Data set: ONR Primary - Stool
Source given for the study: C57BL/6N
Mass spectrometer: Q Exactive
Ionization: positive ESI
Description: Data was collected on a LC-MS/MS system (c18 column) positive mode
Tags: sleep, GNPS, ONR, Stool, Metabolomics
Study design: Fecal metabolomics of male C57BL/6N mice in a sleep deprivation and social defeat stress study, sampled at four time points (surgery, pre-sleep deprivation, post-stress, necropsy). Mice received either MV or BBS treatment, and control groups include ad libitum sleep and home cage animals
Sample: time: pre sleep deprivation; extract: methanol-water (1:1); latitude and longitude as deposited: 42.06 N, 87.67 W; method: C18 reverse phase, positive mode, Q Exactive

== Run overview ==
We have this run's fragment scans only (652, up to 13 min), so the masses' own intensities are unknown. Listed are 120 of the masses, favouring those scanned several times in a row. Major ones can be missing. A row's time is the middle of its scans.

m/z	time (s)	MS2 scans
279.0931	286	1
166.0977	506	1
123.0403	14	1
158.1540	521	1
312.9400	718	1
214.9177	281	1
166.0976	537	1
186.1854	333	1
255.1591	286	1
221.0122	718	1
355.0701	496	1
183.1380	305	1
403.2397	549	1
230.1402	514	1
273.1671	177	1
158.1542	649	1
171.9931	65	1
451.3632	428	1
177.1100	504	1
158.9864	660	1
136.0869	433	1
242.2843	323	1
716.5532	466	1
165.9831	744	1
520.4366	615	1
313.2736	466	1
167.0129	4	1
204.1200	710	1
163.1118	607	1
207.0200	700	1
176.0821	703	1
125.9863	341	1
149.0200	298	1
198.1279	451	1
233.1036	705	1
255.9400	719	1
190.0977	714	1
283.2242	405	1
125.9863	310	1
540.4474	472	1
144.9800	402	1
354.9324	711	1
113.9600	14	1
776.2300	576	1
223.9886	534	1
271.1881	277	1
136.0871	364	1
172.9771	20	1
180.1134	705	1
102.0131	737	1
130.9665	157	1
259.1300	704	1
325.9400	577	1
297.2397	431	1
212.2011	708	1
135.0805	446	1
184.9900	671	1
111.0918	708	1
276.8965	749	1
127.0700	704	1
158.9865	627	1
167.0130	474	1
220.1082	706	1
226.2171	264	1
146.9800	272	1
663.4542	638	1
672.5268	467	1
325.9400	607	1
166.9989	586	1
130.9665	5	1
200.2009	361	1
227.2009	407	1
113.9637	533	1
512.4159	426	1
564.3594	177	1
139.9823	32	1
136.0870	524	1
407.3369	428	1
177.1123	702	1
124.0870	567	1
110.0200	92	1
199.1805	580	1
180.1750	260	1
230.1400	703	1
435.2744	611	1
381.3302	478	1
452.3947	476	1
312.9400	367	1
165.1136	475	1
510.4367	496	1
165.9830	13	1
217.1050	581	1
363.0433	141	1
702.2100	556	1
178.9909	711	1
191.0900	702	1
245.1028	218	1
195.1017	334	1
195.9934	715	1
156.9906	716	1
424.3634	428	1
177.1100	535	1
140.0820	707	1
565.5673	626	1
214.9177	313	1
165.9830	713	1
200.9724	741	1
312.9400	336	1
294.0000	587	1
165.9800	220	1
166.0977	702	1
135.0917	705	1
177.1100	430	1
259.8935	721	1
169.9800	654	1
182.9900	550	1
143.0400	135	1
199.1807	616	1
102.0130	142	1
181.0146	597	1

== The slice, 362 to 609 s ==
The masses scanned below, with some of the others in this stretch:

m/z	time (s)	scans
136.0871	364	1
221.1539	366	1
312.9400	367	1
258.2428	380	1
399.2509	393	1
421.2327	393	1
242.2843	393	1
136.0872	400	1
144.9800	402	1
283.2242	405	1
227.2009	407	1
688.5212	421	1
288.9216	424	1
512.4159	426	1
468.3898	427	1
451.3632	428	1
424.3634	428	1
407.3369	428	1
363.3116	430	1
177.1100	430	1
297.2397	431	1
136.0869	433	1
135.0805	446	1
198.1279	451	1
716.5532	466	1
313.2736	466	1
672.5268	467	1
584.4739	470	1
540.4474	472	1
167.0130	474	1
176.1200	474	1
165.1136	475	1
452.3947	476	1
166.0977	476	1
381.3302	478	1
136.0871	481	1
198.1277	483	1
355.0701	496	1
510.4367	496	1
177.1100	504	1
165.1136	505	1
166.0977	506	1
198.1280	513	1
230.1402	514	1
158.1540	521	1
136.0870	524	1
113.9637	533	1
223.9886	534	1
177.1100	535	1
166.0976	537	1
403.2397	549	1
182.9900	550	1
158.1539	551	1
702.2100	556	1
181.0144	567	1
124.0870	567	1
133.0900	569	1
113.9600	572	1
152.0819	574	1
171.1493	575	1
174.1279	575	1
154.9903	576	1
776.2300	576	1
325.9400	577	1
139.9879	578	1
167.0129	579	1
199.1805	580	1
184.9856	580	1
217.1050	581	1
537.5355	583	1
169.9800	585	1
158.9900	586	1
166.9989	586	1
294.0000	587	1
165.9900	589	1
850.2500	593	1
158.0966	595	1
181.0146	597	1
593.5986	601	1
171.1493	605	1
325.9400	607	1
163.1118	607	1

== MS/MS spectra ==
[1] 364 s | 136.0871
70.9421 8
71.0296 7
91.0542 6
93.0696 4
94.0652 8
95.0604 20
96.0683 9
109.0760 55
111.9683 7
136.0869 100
Composition C7H10N3+; not identified further. Confidence 1.00.
Peaks:
- 94.0652 = C6H8N+ (loss of CH2N2)
- 95.0604 = C5H7N2+ (loss of C2H3N)
- 109.0760 = C6H9N2+ (loss of HCN)
- 136.0869 = precursor

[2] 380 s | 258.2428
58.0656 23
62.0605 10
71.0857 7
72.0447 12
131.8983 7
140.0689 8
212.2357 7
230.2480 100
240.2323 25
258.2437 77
C15H32NO2+; most likely C15H31NO2 as [M+H]+. No structure assigned. Confidence 0.91. Class: Carboxylic acids and derivatives.
Peaks:
- 58.0656 = C3H8N+
- 62.0605 = C2H8NO+
- 71.0857 = C5H11+
- 72.0447 = C3H6NO+
- 230.2480 = C14H32NO+ (loss of CO)
- 240.2323 = C15H30NO+ (loss of H2O)
- 258.2437 = precursor
Ranked candidates for C15H31NO2 [M+H]+:
- 0.20 CCCCCCCCCCCCN(C=O)CCO (in silico)
- 0.80 other

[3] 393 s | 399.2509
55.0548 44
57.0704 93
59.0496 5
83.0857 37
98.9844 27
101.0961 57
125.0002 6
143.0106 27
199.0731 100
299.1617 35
Best structure, with high confidence: Tri(butoxyethyl)phosphate, CCCCOCCOP(=O)(OCCOCCCC)OCCOCCCC (C18H39O7P, [M+H]+). Confidence 0.97.
Peaks:
- 55.0548 = C4H7+
- 57.0704 = C4H9+
- 59.0496 = C3H7O+
- 83.0857 = C6H11+
- 98.9844 = H4O4P+
- 101.0961 = C6H13O+
- 125.0002 = C2H6O4P+
- 143.0106 = C2H8O5P+
- 199.0731 = C6H16O5P+
- 299.1617 = C12H28O6P+
Ranked candidates for C18H39O7P [M+H]+:
- 0.97 Tri(butoxyethyl)phosphate, CCCCOCCOP(=O)(OCCOCCCC)OCCOCCCC
- 0.03 other

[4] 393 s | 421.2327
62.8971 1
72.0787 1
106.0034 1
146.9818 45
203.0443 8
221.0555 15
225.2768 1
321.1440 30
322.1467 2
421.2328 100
Appears at about the same time as scan 3, and the two masses fit one molecule, C18H39O7P, as [M+H]+ there and [M+Na]+ here. The ion is then C18H39NaO7P+.
Peaks:
- 146.9818 = C2H5NaO4P+
- 203.0443 = C6H13NaO4P+
- 221.0555 = C6H15NaO5P+
- 321.1440 = C12H27NaO6P+
- 421.2328 = precursor
Ranked candidates for C18H39O7P [M+Na]+:
- 0.17 Tri(butoxyethyl)phosphate, CCCCOCCOP(=O)(OCCOCCCC)OCCOCCCC
- 0.83 other

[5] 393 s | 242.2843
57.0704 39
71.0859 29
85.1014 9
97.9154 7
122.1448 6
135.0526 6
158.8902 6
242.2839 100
Composition C16H36N+; not identified further. Confidence 1.00. Class: Organonitrogen compounds.
Peaks:
- 57.0704 = C4H9+
- 71.0859 = C5H11+
- 85.1014 = C6H13+
- 242.2839 = precursor

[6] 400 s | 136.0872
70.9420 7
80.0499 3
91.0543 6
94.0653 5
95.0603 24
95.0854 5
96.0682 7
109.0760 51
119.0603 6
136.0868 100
Composition C7H10N3+; not identified further. Confidence 1.00.
Peaks:
- 80.0499 = C5H6N+ (loss of C2H4N2)
- 94.0653 = C6H8N+ (loss of CH2N2)
- 95.0603 = C5H7N2+ (loss of C2H3N)
- 109.0760 = C6H9N2+ (loss of HCN)
- 119.0603 = C7H7N2+ (loss of NH3)
- 136.0868 = precursor

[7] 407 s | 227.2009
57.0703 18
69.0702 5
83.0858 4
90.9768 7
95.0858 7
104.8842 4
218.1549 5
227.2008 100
Composition C14H27O2+; not identified further. Confidence 0.99.
Peaks:
- 57.0703 = C4H9+
- 69.0702 = C5H9+
- 83.0858 = C6H11+
- 95.0858 = C7H11+
- 227.2008 = precursor

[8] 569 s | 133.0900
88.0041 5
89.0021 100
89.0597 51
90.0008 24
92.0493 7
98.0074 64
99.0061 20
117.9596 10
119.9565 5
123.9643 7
No confident formula. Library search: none.

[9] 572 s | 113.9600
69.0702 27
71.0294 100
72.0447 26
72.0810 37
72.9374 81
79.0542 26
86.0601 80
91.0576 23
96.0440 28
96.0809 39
Reads as inorganic or metal-containing ion. This scan alone may not settle the call. Confidence 0.77.

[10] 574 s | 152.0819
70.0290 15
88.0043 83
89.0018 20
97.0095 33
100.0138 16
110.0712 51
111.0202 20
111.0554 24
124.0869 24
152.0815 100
Ion formula probably C7H10N3O+.

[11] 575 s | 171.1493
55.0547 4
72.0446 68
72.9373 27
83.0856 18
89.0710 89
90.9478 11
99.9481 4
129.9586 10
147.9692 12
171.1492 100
Tentatively 3-Cyclohexyl-1,1-dimethylurea, CN(C)C(=O)NC1CCCCC1 (C9H18N2O, [M+H]+). Confidence 0.58.
Peaks:
- 55.0547 = C4H7+
- 72.0446 = C3H6NO+ (loss of C6H13N)
- 83.0856 = C6H11+ (loss of C3H8N2O)
- 89.0710 = C3H9N2O+ (loss of C6H10)
- 171.1492 = precursor
Ranked candidates for C9H18N2O [M+H]+:
- 0.58 3-Cyclohexyl-1,1-dimethylurea, CN(C)C(=O)NC1CCCCC1
- 0.42 other

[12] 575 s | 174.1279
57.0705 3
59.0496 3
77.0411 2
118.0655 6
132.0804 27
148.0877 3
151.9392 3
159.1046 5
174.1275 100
Tentatively 2,2,4-Trimethyl-1,2-dihydroquinoline, CC1=CC(C)(C)Nc2ccccc21 (C12H15N, [M+H]+). Confidence 0.64.
Peaks:
- 57.0705 = C4H9+
- 118.0655 = C8H8N+ (loss of C4H8)
- 132.0804 = C9H10N+ (loss of C3H6)
- 159.1046 = C11H13N+•
- 174.1275 = precursor
Ranked candidates for C12H15N [M+H]+:
- 0.64 2,2,4-Trimethyl-1,2-dihydroquinoline, CC1=CC(C)(C)Nc2ccccc21
- 0.36 other

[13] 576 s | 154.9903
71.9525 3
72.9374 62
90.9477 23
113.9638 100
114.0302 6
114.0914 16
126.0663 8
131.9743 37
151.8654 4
Reads as inorganic or metal-containing ion. Confidence 0.80.

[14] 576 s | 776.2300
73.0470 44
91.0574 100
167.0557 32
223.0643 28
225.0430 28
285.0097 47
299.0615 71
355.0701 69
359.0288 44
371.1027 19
Reads as siloxane background ion. Confidence 0.95.

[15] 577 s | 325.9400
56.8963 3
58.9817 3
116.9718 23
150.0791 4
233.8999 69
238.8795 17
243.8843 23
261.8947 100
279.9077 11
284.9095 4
Reads as inorganic or metal-containing ion. Confidence 0.80.

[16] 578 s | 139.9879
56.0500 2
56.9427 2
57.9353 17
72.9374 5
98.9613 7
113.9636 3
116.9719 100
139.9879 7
Reads as inorganic or metal-containing ion. Confidence 0.80.

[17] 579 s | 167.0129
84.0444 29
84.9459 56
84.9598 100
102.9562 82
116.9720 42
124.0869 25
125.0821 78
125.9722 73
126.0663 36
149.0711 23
Reads as inorganic or metal-containing ion. Confidence 0.80.

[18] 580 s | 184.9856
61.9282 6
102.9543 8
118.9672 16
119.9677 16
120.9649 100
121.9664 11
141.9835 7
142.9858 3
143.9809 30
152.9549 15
Reads as inorganic or metal-containing ion. Confidence 0.80.

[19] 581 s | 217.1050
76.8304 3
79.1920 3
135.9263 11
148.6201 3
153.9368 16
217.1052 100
Reads as inorganic or metal-containing ion. This scan alone may not settle the call. Confidence 0.78.

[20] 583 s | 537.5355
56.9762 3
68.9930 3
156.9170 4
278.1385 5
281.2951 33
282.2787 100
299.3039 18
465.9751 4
Likely N-[2-(hexadecanoylamino)ethyl]hexadecanamide, CCCCCCCCCCCCCCCC(=O)NCCNC(=O)CCCCCCCCCCCCCCC or a close isomer (C34H68N2O2, [M+H]+). Confidence 0.72. Class: Fatty Acyls.
Peaks:
- 281.2951 = C18H37N2+
- 282.2787 = C18H36NO+

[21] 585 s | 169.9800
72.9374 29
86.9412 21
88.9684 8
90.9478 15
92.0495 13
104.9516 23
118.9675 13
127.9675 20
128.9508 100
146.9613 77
Reads as inorganic or metal-containing ion. Confidence 0.80.

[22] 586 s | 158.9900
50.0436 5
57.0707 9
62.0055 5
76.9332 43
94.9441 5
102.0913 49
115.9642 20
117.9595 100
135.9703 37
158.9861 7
Reads as inorganic or metal-containing ion. Confidence 0.80.

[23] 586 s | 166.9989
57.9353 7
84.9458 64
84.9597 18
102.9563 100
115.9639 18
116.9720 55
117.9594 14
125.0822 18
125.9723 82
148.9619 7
Reads as inorganic or metal-containing ion. Confidence 0.80.

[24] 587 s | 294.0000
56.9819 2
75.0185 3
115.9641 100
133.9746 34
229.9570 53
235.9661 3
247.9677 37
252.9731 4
Reads as inorganic or metal-containing ion. Confidence 0.80.

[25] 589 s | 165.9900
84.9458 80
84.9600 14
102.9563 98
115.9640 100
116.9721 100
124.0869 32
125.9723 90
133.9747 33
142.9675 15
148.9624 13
Reads as inorganic or metal-containing ion. Confidence 0.80.

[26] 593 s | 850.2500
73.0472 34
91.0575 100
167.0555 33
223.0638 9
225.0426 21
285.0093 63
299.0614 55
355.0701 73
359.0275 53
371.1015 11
Reads as siloxane background ion. Confidence 0.95.

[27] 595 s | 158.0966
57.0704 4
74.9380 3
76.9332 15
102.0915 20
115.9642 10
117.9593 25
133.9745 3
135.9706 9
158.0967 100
Reads as inorganic or metal-containing ion. Confidence 0.80.

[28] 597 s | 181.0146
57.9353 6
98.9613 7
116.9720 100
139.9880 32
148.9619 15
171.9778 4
Reads as inorganic or metal-containing ion. Confidence 0.80.

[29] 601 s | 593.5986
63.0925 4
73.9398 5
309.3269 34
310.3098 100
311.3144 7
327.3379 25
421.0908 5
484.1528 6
Likely CCCCCCCCCCCCCCCCCC(=O)NCCNC(=O)CCCCCCCCCCCCCCCCC or a close isomer (C38H76N2O2, [M+H]+). Confidence 0.75. Class: Fatty Acyls.
Peaks:
- 309.3269 = C20H41N2+
- 310.3098 = C20H40NO+
- 327.3379 = C20H43N2O+

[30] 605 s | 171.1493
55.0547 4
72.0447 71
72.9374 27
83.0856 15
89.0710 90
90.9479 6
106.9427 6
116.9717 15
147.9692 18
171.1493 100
Tentatively 3-Cyclohexyl-1,1-dimethylurea, CN(C)C(=O)NC1CCCCC1 (C9H18N2O, [M+H]+). Confidence 0.58.
Peaks:
- 55.0547 = C4H7+
- 72.0447 = C3H6NO+ (loss of C6H13N)
- 83.0856 = C6H11+ (loss of C3H8N2O)
- 89.0710 = C3H9N2O+ (loss of C6H10)
- 171.1493 = precursor
Ranked candidates for C9H18N2O [M+H]+:
- 0.58 3-Cyclohexyl-1,1-dimethylurea, CN(C)C(=O)NC1CCCCC1
- 0.42 other

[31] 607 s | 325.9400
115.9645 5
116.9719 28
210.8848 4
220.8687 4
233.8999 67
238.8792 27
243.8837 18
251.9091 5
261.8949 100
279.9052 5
Reads as inorganic or metal-containing ion. Confidence 0.80.

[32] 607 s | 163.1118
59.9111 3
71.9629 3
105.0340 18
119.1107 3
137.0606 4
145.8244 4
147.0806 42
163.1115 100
C11H15O+; most likely C11H14O as [M+H]+. No structure assigned. Confidence 0.79.
Peaks:
- 105.0340 = C7H5O+ (loss of C4H10)
- 147.0806 = C10H11O+ (loss of CH4)
- 163.1115 = precursor
Ranked candidates for C11H14O [M+H]+:
- 0.12 1-methoxy-2-methyl-3-(prop-1-en-2-yl)benzene, C=C(C)c1cccc(OC)c1C
- 0.04 8,9-Dehydrothymol methyl ether, C=C(C)c1ccc(C)cc1OC
- 0.04 2-propan-2-yl-5,6-dihydro-1-benzofuran, CC(C)c1cc2c(o1)=CCCC=2
- 0.80 other

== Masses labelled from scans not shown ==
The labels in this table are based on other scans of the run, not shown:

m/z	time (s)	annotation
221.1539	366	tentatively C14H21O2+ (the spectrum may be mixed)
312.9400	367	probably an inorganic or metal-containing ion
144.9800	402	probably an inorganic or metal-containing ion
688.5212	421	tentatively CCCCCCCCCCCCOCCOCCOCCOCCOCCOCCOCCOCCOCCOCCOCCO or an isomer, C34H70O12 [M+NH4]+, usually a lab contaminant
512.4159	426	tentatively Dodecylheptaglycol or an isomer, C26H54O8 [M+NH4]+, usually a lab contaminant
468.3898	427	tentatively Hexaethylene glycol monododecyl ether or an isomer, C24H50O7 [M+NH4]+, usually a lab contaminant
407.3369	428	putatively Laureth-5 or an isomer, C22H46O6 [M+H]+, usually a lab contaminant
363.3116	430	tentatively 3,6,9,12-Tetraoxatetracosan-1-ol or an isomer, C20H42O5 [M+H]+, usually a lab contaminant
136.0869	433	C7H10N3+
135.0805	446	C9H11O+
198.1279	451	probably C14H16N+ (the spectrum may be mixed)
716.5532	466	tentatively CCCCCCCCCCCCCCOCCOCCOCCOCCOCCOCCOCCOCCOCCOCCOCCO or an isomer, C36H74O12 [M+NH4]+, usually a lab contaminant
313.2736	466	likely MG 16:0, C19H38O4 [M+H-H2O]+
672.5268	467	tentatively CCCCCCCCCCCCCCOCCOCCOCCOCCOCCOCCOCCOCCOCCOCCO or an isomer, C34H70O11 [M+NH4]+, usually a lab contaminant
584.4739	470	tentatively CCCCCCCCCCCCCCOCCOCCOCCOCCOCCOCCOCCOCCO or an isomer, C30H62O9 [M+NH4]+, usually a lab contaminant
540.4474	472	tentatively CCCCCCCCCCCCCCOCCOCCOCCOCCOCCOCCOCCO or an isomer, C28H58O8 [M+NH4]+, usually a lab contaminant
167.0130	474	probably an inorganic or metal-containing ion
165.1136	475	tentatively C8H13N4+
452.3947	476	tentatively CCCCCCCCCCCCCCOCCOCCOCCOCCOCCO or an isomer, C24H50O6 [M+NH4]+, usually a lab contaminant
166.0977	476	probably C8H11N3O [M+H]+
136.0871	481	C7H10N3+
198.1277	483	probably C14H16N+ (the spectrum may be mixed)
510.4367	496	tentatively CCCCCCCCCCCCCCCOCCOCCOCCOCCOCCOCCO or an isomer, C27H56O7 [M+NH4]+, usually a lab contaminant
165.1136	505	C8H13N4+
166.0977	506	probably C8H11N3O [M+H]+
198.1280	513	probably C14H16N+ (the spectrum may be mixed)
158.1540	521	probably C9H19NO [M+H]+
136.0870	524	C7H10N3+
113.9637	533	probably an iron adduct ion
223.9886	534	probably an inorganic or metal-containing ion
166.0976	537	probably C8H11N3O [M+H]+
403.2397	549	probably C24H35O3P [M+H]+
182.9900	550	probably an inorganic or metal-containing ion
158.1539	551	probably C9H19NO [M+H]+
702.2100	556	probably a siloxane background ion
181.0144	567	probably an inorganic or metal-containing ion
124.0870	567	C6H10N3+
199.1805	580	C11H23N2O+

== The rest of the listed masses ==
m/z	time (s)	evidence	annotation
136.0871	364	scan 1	C7H10N3+
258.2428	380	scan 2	probably C15H31NO2 [M+H]+
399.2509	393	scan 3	Tri(butoxyethyl)phosphate, C18H39O7P [M+H]+, usually a lab contaminant
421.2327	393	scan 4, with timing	probably [M+Na]+ of the molecule that gives 399.2509 (Tri(butoxyethyl)phosphate), usually a lab contaminant
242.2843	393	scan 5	C16H36N+
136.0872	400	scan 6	C7H10N3+
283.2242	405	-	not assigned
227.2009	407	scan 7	C14H27O2+
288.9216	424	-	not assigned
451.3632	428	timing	probably [M+H]+ of the molecule that gives 468.3898 (tentatively Hexaethylene glycol monododecyl ether or an isomer), usually a lab contaminant
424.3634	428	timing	probably [M+NH4]+ of the molecule that gives 407.3369 (putatively Laureth-5 or an isomer), usually a lab contaminant
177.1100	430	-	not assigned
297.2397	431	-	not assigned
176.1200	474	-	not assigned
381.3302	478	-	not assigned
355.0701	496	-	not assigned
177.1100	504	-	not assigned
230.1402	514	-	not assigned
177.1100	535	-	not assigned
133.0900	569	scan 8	not assigned
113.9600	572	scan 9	probably an inorganic or metal-containing ion
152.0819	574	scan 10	tentatively C7H10N3O+
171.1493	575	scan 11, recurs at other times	tentatively 3-Cyclohexyl-1,1-dimethylurea, C9H18N2O [M+H]+ (perhaps background, or a peak's tail)
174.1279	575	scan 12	tentatively 2,2,4-Trimethyl-1,2-dihydroquinoline, C12H15N [M+H]+, usually a lab contaminant
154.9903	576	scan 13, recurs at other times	probably an inorganic or metal-containing ion (perhaps background, or a peak's tail)
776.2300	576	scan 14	probably a siloxane background ion
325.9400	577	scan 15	probably an inorganic or metal-containing ion
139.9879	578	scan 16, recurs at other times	probably an inorganic or metal-containing ion (perhaps background, or a peak's tail)
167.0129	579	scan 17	probably an inorganic or metal-containing ion
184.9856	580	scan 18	probably an inorganic or metal-containing ion
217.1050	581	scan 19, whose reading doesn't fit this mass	not assigned
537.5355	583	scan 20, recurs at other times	likely N-[2-(hexadecanoylamino)ethyl]hexadecanamide or an isomer, C34H68N2O2 [M+H]+, usually a lab contaminant (perhaps background, or a peak's tail)
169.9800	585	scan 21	probably an inorganic or metal-containing ion
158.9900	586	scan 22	probably an inorganic or metal-containing ion
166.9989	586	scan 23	probably an inorganic or metal-containing ion
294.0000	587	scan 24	probably an inorganic or metal-containing ion
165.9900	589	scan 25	probably an inorganic or metal-containing ion
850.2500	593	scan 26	probably a siloxane background ion
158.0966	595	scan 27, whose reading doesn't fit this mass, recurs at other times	not assigned (perhaps background, or a peak's tail)
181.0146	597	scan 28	probably an inorganic or metal-containing ion
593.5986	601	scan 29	likely CCCCCCCCCCCCCCCCCC(=O)NCCNC(=O)CCCCCCCCCCCCCCCCC or an isomer, C38H76N2O2 [M+H]+, usually a lab contaminant
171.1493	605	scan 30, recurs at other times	tentatively 3-Cyclohexyl-1,1-dimethylurea, C9H18N2O [M+H]+ (perhaps background, or a peak's tail)
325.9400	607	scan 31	probably an inorganic or metal-containing ion
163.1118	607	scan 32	probably C11H14O [M+H]+

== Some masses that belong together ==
- At 393 s, 2 masses probably come from one molecule, Tri(butoxyethyl)phosphate (C18H39O7P), usually a lab contaminant: 399.2509 [M+H]+ and 421.2327 [M+Na]+.
- At 427 s, 2 masses probably come from one molecule, tentatively Hexaethylene glycol monododecyl ether or an isomer (C24H50O7), usually a lab contaminant: 468.3898 [M+NH4]+ and 451.3632 [M+H]+.
- At 428 s, 2 masses probably come from one molecule, putatively Laureth-5 or an isomer (C22H46O6), usually a lab contaminant: 407.3369 [M+H]+ and 424.3634 [M+NH4]+.